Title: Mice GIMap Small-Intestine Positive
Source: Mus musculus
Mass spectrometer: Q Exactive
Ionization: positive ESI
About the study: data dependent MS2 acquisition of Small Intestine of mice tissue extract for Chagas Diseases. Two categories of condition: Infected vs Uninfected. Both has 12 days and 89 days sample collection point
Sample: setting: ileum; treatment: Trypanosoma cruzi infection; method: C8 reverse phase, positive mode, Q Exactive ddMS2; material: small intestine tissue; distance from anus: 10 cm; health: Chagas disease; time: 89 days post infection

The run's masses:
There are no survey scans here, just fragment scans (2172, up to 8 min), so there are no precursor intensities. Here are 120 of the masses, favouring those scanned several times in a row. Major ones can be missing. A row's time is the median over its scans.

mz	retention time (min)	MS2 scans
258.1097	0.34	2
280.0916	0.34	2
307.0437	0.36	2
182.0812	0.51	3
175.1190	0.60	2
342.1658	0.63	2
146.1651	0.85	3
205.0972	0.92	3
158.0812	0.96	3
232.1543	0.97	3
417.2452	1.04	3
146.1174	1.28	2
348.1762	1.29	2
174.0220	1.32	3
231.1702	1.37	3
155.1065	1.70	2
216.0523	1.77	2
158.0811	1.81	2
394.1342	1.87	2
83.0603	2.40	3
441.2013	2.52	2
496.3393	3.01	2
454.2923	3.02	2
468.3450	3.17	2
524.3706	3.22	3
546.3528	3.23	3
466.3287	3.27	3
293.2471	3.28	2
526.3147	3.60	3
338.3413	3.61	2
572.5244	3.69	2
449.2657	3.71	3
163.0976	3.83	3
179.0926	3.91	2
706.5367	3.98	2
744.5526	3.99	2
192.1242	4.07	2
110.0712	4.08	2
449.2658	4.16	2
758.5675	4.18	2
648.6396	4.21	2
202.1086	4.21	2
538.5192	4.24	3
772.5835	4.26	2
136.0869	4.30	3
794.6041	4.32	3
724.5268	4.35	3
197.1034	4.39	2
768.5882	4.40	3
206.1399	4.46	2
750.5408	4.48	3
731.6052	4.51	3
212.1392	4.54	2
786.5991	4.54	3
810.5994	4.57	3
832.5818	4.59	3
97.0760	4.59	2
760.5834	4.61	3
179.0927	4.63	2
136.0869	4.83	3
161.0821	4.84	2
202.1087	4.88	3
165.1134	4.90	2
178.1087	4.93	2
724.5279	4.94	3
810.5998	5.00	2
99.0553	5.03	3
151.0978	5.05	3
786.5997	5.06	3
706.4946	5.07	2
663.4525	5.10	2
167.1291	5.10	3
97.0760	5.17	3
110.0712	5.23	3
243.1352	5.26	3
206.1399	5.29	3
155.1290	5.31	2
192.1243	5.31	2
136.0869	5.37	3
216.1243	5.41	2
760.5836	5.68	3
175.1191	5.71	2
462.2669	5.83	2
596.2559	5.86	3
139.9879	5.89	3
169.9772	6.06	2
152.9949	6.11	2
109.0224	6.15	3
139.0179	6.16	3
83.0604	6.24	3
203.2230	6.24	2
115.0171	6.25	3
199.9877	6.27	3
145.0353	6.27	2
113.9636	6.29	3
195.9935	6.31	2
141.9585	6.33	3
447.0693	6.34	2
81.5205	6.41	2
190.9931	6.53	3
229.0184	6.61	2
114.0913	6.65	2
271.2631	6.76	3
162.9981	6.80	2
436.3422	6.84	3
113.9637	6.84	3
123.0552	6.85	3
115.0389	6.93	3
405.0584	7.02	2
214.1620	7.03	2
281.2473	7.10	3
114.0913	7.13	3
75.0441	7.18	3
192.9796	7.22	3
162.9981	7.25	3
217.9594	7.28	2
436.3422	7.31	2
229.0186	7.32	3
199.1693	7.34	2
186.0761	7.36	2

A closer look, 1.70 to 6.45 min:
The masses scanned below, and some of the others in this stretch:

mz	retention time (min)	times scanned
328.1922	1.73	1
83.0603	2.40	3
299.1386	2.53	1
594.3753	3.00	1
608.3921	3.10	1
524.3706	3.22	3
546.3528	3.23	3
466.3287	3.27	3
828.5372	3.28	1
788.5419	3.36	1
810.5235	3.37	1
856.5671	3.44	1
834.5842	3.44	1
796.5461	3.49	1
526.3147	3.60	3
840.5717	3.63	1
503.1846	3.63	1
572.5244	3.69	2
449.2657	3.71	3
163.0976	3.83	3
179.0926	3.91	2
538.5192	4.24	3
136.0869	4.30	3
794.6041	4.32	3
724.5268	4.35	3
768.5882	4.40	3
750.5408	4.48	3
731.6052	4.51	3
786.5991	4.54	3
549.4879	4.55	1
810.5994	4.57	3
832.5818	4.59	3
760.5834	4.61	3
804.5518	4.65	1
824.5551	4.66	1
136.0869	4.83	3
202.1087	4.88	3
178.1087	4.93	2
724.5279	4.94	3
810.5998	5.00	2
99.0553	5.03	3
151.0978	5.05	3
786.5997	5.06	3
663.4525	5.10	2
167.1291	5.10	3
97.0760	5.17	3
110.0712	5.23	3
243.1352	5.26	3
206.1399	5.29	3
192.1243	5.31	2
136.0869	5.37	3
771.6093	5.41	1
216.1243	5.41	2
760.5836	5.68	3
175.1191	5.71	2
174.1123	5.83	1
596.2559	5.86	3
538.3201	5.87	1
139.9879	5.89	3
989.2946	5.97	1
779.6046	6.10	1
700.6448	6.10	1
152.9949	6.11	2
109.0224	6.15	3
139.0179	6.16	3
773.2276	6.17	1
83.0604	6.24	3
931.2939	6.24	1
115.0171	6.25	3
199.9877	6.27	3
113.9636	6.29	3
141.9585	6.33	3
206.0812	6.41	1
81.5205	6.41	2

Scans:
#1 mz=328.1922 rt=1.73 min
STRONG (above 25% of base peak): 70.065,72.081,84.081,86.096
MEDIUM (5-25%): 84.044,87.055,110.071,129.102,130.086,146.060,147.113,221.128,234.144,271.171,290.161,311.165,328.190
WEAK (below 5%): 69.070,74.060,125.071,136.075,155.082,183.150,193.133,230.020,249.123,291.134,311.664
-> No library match. No formula scored well. Mass differences fit NH3 to 311.165. By mass alone: 130.086 C6H12NO2+, 110.071 C5H8N3+, 87.055 C3H7N2O+, 86.096 C5H12N+, 84.081 C5H10N+, 84.044 C4H6NO+, 72.081 C4H10N+, 70.065 C4H8N+.

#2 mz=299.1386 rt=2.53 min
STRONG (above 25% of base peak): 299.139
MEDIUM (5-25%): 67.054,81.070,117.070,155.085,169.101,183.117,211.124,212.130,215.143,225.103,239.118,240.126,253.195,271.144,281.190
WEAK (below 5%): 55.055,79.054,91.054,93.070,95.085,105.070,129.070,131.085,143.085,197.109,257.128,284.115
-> Likely formula C17H18N2O3 ([M+H]+, ion C17H19N2O3+). This scan alone may not settle the call. (p = 0.71).
Fragment ions:
  m/z 55.055 C4H7+
  m/z 67.054 C5H7+
  m/z 79.054 C6H7+
  m/z 81.070 C6H9+
  m/z 91.054 C7H7+
  m/z 93.070 C7H9+
  m/z 95.085 C7H11+
  m/z 105.070 C8H9+
  m/z 117.070 C9H9+
  m/z 129.070 C10H9+
  m/z 131.085 C10H11+
  m/z 143.085 C11H11+
  m/z 155.085 C12H11+
  m/z 169.101 C13H13+
  m/z 183.117 C14H15+
  m/z 212.130 C14H16N2+•
  m/z 215.143 C15H19O+ (loss of C2N2O2)
  m/z 225.103 C14H13N2O+ (loss of C3H6O2)
  m/z 239.118 C15H15N2O+ (loss of C2H4O2)
  m/z 240.126 C15H16N2O+•
  m/z 257.128 C15H17N2O2+ (loss of C2H2O)
  m/z 271.144 C16H19N2O2+ (loss of CO)
  m/z 284.115 C16H16N2O3+•
  m/z 299.139 C17H19N2O3+ precursor

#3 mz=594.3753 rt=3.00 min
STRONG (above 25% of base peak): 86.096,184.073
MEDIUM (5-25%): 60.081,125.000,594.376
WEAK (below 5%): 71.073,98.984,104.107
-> Probably PC 21:1;O, C29H57NO9P, as [M]+. (p = 0.85).
Fragment ions:
  m/z 60.081 C3H10N+
  m/z 86.096 C5H12N+
  m/z 104.107 C5H14NO+
  m/z 125.000 C2H6O4P+
  m/z 184.073 C5H15NO4P+
  m/z 594.376 C29H57NO9P+ precursor

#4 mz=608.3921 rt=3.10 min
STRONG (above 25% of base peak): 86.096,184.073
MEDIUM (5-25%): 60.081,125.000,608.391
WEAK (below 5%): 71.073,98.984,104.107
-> A weak lead: PC 22:1;O, C30H58NO9P, [M+H]+. (p = 0.80).
Fragment ions:
  m/z 60.081 C3H10N+
  m/z 86.096 C5H12N+
  m/z 125.000 C2H6O4P+
  m/z 184.073 C5H15NO4P+
  m/z 608.391 C30H59NO9P+ precursor

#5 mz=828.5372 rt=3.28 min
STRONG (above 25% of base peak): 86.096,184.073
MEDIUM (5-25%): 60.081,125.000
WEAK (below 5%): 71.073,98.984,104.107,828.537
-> Tentative composition C44H79NO11P+. (p = 0.87). Likely class: Glycerophospholipids.
Fragment ions:
  m/z 60.081 C3H10N+
  m/z 86.096 C5H12N+
  m/z 125.000 C2H6O4P+
  m/z 184.073 C5H15NO4P+
  m/z 828.537 C44H79NO11P+ precursor

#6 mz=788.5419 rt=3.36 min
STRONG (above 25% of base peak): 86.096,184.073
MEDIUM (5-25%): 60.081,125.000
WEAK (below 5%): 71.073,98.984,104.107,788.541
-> Probably PS 36:2, C42H78NO10P, as [M+H]+. (p = 0.83).
Fragment ions:
  m/z 60.081 C3H10N+
  m/z 86.096 C5H12N+
  m/z 125.000 C2H6O4P+
  m/z 184.073 C5H15NO4P+
  m/z 788.541 C42H79NO10P+ precursor

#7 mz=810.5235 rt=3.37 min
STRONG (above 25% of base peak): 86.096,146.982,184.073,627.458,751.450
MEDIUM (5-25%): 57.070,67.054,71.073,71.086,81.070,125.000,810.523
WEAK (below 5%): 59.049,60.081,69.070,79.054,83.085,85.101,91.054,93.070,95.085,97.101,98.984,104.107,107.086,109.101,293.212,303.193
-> Elutes with scan 6, and together they fit one molecule, C42H78NO10P, as [M+H]+ there and [M+Na]+ here. Probably PS 36:2, C42H78NO10P, as [M+Na]+. Another ion of the same compound would help confirm this. (p = 0.79).
Fragment ions:
  m/z 57.070 C4H9+
  m/z 67.054 C5H7+
  m/z 71.086 C5H11+
  m/z 79.054 C6H7+
  m/z 81.070 C6H9+
  m/z 86.096 C5H12N+
  m/z 95.085 C7H11+
  m/z 146.982 C2H5NaO4P+
  m/z 293.212 C18H29O3+
  m/z 751.450 C39H69NaO10P+ (loss of C3H9N)
  m/z 810.523 C42H78NNaO10P+ precursor

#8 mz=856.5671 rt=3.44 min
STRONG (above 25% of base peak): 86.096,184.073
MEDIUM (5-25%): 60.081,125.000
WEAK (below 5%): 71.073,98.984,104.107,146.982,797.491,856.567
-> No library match. No formula scored well. By mass alone: 86.096 C5H12N+, 60.081 C3H10N+.

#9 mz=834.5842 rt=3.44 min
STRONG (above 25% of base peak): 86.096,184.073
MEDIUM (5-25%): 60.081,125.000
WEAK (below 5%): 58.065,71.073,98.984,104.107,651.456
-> A weak lead: PC 36:2;O3, C44H84NO11P, [M+H]+. (p = 0.53).
Fragment ions:
  m/z 60.081 C3H10N+
  m/z 86.096 C5H12N+
  m/z 125.000 C2H6O4P+
  m/z 184.073 C5H15NO4P+

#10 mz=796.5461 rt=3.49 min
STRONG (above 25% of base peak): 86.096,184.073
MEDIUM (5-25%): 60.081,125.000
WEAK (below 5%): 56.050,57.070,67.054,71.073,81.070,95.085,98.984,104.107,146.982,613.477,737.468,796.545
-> Likely formula C44H78NO9P ([M+H]+, ion C44H79NO9P+). (p = 0.81). Likely class: Glycerophospholipids.
Fragment ions:
  m/z 60.081 C3H10N+
  m/z 86.096 C5H12N+
  m/z 125.000 C2H6O4P+
  m/z 184.073 C5H15NO4P+
  m/z 796.545 C44H79NO9P+ precursor

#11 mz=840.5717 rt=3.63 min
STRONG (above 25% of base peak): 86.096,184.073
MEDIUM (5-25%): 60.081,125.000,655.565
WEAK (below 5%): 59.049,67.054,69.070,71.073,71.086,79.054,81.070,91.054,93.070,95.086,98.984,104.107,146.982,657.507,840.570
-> Tentative composition C44H84NNaO10P+. Another ion of the same compound would help confirm this. (p = 0.76).
Fragment ions:
  m/z 60.081 C3H10N+
  m/z 86.096 C5H12N+
  m/z 840.570 C44H84NNaO10P+ precursor

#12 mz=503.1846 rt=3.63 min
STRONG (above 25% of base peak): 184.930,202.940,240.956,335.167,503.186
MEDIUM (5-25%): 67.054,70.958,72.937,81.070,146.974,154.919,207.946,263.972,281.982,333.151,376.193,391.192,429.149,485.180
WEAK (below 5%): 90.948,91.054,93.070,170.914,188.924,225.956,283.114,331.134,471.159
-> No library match. No formula scored well. By mass alone: 93.070 C7H9+, 81.070 C6H9+, 67.054 C5H7+.

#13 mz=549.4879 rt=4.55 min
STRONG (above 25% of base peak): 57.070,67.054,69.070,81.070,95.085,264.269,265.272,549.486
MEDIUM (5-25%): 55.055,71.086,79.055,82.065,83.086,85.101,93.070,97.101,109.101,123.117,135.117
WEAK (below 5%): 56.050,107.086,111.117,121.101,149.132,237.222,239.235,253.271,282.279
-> Likely formula C35H66O5 ([M+H-H2O]+, ion C35H65O4+). This scan alone may not settle the call. (p = 0.86).
Fragment ions:
  m/z 55.055 C4H7+
  m/z 57.070 C4H9+
  m/z 67.054 C5H7+
  m/z 69.070 C5H9+
  m/z 71.086 C5H11+
  m/z 79.055 C6H7+
  m/z 81.070 C6H9+
  m/z 83.086 C6H11+
  m/z 85.101 C6H13+
  m/z 93.070 C7H9+
  m/z 95.085 C7H11+
  m/z 97.101 C7H13+
  m/z 107.086 C8H11+
  m/z 109.101 C8H13+
  m/z 111.117 C8H15+
  m/z 121.101 C9H13+
  m/z 123.117 C9H15+
  m/z 135.117 C10H15+
  m/z 149.132 C11H17+
  m/z 237.222 C16H29O+
  m/z 549.486 C35H65O4+ precursor

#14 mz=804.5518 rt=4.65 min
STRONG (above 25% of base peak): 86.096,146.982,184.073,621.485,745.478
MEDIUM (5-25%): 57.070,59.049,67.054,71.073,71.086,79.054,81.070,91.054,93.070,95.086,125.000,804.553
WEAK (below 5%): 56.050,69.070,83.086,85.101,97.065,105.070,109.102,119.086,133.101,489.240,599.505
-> Likely formula C44H80NO8P ([M+Na]+, ion C44H80NNaO8P+). (p = 0.73). Likely class: Glycerophospholipids.
Fragment ions:
  m/z 56.050 C3H6N+
  m/z 57.070 C4H9+
  m/z 59.049 C3H7O+
  m/z 67.054 C5H7+
  m/z 69.070 C5H9+
  m/z 71.086 C5H11+
  m/z 79.054 C6H7+
  m/z 81.070 C6H9+
  m/z 85.101 C6H13+
  m/z 86.096 C5H12N+
  m/z 91.054 C7H7+
  m/z 93.070 C7H9+
  m/z 95.086 C7H11+
  m/z 105.070 C8H9+
  m/z 109.102 C8H13+
  m/z 146.982 C2H5NaO4P+
  m/z 599.505 C39H67O4+
  m/z 745.478 C41H71NaO8P+ (loss of C3H9N)
  m/z 804.553 C44H80NNaO8P+ precursor

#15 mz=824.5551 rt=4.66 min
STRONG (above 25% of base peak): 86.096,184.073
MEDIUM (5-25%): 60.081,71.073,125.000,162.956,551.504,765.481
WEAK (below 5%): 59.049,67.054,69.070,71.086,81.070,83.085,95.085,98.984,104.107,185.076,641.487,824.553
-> Probably PC 36:2, C44H84NO8P, as [M+K]+. Another ion of the same compound would help confirm this. (p = 0.79).
Fragment ions:
  m/z 60.081 C3H10N+
  m/z 86.096 C5H12N+
  m/z 162.956 C2H5KO4P+
  m/z 551.504 C35H67O4+
  m/z 765.481 C41H75KO8P+ (loss of C3H9N)
  m/z 824.553 C44H84KNO8P+ precursor

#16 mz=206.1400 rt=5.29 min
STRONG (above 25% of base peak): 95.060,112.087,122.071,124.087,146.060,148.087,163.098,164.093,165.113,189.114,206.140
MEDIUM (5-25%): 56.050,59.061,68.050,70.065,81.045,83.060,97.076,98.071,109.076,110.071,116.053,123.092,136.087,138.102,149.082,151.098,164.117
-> Tentative composition C10H16N5+. (p = 0.80).
Fragment ions:
  m/z 56.050 C3H6N+
  m/z 59.061 C2H7N2+
  m/z 68.050 C4H6N+
  m/z 70.065 C4H8N+
  m/z 81.045 C4H5N2+
  m/z 83.060 C4H7N2+
  m/z 95.060 C5H7N2+
  m/z 97.076 C5H9N2+
  m/z 98.071 C4H8N3+
  m/z 109.076 C6H9N2+ (loss of C4H7N3)
  m/z 110.071 C5H8N3+ (loss of C5H8N2)
  m/z 112.087 C5H10N3+ (loss of C5H6N2)
  m/z 122.071 C6H8N3+ (loss of C4H8N2)
  m/z 123.092 C7H11N2+ (loss of C3H5N3)
  m/z 124.087 C6H10N3+ (loss of C4H6N2)
  m/z 136.087 C7H10N3+ (loss of C3H6N2)
  m/z 138.102 C7H12N3+ (loss of C3H4N2)
  m/z 148.087 C8H10N3+ (loss of C2H6N2)
  m/z 149.082 C7H9N4+ (loss of C3H7N)
  m/z 151.098 C7H11N4+ (loss of C3H5N)
  m/z 163.098 C8H11N4+ (loss of C2H5N)
  m/z 164.093 C7H10N5+ (loss of C3H6)
  m/z 164.117 C9H14N3+ (loss of CH2N2)
  m/z 165.113 C8H13N4+ (loss of C2H3N)
  m/z 189.114 C10H13N4+ (loss of NH3)
  m/z 206.140 C10H16N5+ precursor

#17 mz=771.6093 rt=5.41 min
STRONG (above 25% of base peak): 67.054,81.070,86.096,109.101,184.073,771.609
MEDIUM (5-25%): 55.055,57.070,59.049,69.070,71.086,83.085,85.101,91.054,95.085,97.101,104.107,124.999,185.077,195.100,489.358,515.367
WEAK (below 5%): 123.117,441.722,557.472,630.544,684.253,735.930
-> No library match. No formula scored well. By mass alone: 109.101 C8H13+, 104.107 C5H14NO+, 97.101 C7H13+, 95.085 C7H11+, 91.054 C7H7+, 86.096 C5H12N+, 83.085 C6H11+, 81.070 C6H9+, 71.086 C5H11+, 69.070 C5H9+, 67.054 C5H7+, 59.049 C3H7O+, 57.070 C4H9+, 55.055 C4H7+.

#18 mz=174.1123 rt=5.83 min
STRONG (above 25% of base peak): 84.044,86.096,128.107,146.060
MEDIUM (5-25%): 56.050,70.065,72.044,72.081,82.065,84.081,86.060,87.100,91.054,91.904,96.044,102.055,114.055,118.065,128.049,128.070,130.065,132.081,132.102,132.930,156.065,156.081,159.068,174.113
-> Likely formula C8H15NO3 ([M+H]+, ion C8H16NO3+). (p = 0.92). Likely class: Carboxylic acids and derivatives.
Fragment ions:
  m/z 56.050 C3H6N+
  m/z 70.065 C4H8N+
  m/z 72.044 C3H6NO+
  m/z 72.081 C4H10N+
  m/z 82.065 C5H8N+ (loss of C3H8O3)
  m/z 84.044 C4H6NO+ (loss of C4H10O2)
  m/z 84.081 C5H10N+ (loss of C3H6O3)
  m/z 86.060 C4H8NO+ (loss of C4H8O2)
  m/z 86.096 C5H12N+ (loss of C3H4O3)
  m/z 91.054 C7H7+
  m/z 96.044 C5H6NO+
  m/z 102.055 C4H8NO2+ (loss of C4H8O)
  m/z 114.055 C5H8NO2+ (loss of C3H8O)
  m/z 128.070 C6H10NO2+ (loss of C2H6O)
  m/z 128.107 C7H14NO+ (loss of CH2O2)
  m/z 132.102 C6H14NO2+ (loss of C2H2O)
  m/z 174.113 C8H16NO3+ precursor
Ranked candidates for C8H15NO3 [M+H]+:
  23% N-acetyl-l-leucine, CC(=O)NC(CC(C)C)C(=O)O
  7% N-Acetyl-allo-isoleucine, CCC(C)C(NC(C)=O)C(=O)O
  4% N-acetyl-d-norleucine, CCCCC(NC(C)=O)C(=O)O
  66% none of these

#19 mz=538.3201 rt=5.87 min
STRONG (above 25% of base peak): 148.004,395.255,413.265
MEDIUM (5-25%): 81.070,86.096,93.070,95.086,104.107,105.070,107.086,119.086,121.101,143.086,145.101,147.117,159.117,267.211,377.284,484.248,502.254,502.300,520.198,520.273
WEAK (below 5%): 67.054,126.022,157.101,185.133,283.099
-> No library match. No formula scored well. Mass differences fit 2 H2O to 502.300. By mass alone: 159.117 C12H15+, 147.117 C11H15+, 145.101 C11H13+, 143.086 C11H11+, 121.101 C9H13+, 119.086 C9H11+, 107.086 C8H11+, 105.070 C8H9+, 104.107 C5H14NO+, 95.086 C7H11+, 93.070 C7H9+, 86.096 C5H12N+, 81.070 C6H9+.

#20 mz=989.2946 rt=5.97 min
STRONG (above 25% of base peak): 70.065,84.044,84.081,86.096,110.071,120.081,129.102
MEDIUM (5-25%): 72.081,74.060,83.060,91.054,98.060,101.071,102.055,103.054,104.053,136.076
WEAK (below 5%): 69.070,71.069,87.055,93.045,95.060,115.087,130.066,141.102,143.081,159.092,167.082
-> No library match. No formula scored well. By mass alone: 136.076 C8H10NO+, 129.102 C6H13N2O+, 120.081 C8H10N+, 110.071 C5H8N3+, 103.054 C8H7+, 102.055 C4H8NO2+, 101.071 C4H9N2O+, 98.060 C5H8NO+, 91.054 C7H7+, 86.096 C5H12N+, 84.081 C5H10N+, 84.044 C4H6NO+, 83.060 C4H7N2+, 74.060 C3H8NO+, 72.081 C4H10N+, 70.065 C4H8N+.

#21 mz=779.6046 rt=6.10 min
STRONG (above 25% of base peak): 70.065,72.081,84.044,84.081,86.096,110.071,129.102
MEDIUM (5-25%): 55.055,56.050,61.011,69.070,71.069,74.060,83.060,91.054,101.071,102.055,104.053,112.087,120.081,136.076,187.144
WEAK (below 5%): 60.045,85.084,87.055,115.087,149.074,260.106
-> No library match. No formula scored well. By mass alone: 136.076 C8H10NO+, 129.102 C6H13N2O+, 120.081 C8H10N+, 112.087 C5H10N3+, 110.071 C5H8N3+, 102.055 C4H8NO2+, 101.071 C4H9N2O+, 91.054 C7H7+, 86.096 C5H12N+, 84.081 C5H10N+, 84.044 C4H6NO+, 83.060 C4H7N2+, 74.060 C3H8NO+, 72.081 C4H10N+, 70.065 C4H8N+, 69.070 C5H9+, 56.050 C3H6N+, 55.055 C4H7+.

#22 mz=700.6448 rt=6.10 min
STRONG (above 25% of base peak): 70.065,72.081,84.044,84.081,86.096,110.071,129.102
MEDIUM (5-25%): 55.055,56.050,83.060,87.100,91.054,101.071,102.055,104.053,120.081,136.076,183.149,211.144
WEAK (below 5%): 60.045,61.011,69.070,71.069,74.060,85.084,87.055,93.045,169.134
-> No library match. Tentative formulas, best first: C42H86NO6+, score 0.59. Under C42H86NO6+: peaks explained: 91.054 C7H7+, 69.070 C5H9+, 55.055 C4H7+.

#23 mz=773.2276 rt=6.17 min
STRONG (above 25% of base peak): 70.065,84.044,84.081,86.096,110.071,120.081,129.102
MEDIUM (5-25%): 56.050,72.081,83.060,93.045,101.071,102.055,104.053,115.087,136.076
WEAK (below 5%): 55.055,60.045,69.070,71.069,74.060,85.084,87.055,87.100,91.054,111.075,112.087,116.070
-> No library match. No formula scored well. By mass alone: 136.076 C8H10NO+, 129.102 C6H13N2O+, 120.081 C8H10N+, 115.087 C5H11N2O+, 110.071 C5H8N3+, 102.055 C4H8NO2+, 101.071 C4H9N2O+, 93.045 C5H5N2+, 86.096 C5H12N+, 84.081 C5H10N+, 84.044 C4H6NO+, 83.060 C4H7N2+, 72.081 C4H10N+, 70.065 C4H8N+, 56.050 C3H6N+.

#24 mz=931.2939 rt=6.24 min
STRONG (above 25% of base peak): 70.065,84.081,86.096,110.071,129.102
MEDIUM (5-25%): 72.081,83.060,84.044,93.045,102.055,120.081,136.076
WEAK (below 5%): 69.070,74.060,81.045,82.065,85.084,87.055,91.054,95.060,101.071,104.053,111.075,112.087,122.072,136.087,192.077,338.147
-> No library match. No formula scored well. By mass alone: 136.076 C8H10NO+, 129.102 C6H13N2O+, 120.081 C8H10N+, 110.071 C5H8N3+, 102.055 C4H8NO2+, 93.045 C5H5N2+, 86.096 C5H12N+, 84.081 C5H10N+, 84.044 C4H6NO+, 83.060 C4H7N2+, 72.081 C4H10N+, 70.065 C4H8N+.

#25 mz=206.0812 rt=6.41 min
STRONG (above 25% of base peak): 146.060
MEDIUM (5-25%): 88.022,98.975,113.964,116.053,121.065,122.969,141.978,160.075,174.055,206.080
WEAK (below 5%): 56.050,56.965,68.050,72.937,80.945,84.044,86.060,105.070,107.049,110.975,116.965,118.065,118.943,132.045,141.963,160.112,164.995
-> Likely formula C11H11NO3 ([M+H]+, ion C11H12NO3+). (p = 0.76).
Fragment ions:
  m/z 68.050 C4H6N+
  m/z 121.065 C8H9O+ (loss of C3H3NO2)
  m/z 146.060 C9H8NO+ (loss of C2H4O2)
  m/z 160.075 C10H10NO+ (loss of CH2O2)
  m/z 174.055 C10H8NO2+ (loss of CH4O)
  m/z 206.080 C11H12NO3+ precursor

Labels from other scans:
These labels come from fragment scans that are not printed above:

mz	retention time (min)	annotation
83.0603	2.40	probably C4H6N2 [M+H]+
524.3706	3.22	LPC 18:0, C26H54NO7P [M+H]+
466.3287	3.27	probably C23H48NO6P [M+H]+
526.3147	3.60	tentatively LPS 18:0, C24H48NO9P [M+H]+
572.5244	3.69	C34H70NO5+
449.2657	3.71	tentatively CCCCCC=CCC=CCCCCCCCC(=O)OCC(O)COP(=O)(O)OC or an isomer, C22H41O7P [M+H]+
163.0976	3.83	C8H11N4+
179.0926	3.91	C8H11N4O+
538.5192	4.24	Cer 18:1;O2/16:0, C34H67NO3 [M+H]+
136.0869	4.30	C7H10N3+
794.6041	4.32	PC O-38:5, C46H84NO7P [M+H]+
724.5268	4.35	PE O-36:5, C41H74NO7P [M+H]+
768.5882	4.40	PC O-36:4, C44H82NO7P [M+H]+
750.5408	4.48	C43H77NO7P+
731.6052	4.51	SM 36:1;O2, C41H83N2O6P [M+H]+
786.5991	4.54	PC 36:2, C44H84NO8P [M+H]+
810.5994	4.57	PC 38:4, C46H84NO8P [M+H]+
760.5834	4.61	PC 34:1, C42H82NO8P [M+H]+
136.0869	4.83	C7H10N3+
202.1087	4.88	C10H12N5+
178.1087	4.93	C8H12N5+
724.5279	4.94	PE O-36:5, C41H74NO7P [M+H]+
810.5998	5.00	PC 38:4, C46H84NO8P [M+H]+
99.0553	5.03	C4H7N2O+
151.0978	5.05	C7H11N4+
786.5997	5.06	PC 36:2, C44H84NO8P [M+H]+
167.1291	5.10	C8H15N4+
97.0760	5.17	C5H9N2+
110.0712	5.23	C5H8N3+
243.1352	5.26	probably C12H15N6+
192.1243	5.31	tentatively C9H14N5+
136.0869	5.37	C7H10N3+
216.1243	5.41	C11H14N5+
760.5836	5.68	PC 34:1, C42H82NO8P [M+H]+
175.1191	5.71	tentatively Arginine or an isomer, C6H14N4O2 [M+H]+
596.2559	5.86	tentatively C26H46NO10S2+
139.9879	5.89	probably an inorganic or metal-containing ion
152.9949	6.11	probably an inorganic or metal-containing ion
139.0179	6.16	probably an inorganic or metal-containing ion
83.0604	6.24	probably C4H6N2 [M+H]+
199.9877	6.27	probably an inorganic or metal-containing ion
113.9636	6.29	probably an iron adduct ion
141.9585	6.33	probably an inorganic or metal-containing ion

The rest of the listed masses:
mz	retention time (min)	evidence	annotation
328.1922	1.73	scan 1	unlabelled
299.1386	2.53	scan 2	probably C17H18N2O3 [M+H]+
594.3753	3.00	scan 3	likely PC 21:1;O, C29H57NO9P [M]+
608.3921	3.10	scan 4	tentatively PC 22:1;O, C30H58NO9P [M+H]+
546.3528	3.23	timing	probably [M+Na]+ of the molecule that gives 524.3706 (LPC 18:0)
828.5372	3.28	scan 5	tentatively C44H79NO11P+
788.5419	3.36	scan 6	likely PS 36:2, C42H78NO10P [M+H]+
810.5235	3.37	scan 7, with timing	probably [M+Na]+ of the molecule that gives 788.5419 (likely PS 36:2)
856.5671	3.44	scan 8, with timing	probably [M+Na]+ of the molecule that gives 834.5842 (tentatively PC 36:2;O3)
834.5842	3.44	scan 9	tentatively PC 36:2;O3, C44H84NO11P [M+H]+
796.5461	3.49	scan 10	probably C44H78NO9P [M+H]+
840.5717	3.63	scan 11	tentatively C44H84NNaO10P+
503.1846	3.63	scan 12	unlabelled
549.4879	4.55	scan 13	probably C35H66O5 [M+H-H2O]+
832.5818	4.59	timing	probably [M+Na]+ of the molecule that gives 810.5994 (PC 38:4)
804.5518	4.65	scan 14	probably C44H80NO8P [M+Na]+
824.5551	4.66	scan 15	likely PC 36:2, C44H84NO8P [M+K]+
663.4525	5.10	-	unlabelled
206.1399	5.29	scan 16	tentatively C10H16N5+
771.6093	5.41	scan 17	unlabelled
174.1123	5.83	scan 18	probably C8H15NO3 [M+H]+
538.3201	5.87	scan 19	unlabelled
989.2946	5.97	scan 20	unlabelled
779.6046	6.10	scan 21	unlabelled
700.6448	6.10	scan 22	unlabelled
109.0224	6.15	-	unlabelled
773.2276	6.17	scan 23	unlabelled
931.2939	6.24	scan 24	unlabelled
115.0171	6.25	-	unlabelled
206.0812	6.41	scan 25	probably C11H11NO3 [M+H]+
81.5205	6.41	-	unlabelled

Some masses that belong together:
- At 3.22 min, 2 masses probably come from one molecule, LPC 18:0 (C26H54NO7P): 524.3706 [M+H]+ and 546.3528 [M+Na]+.
- At 3.36 min, 2 masses probably come from one molecule, likely PS 36:2 (C42H78NO10P): 788.5419 [M+H]+ and 810.5235 [M+Na]+.
- At 3.44 min, 2 masses probably come from one molecule, tentatively PC 36:2;O3 (C44H84NO11P): 834.5842 [M+H]+ and 856.5671 [M+Na]+.
- At 4.57 min, 2 masses probably come from one molecule, PC 38:4 (C46H84NO8P): 810.5994 [M+H]+ and 832.5818 [M+Na]+.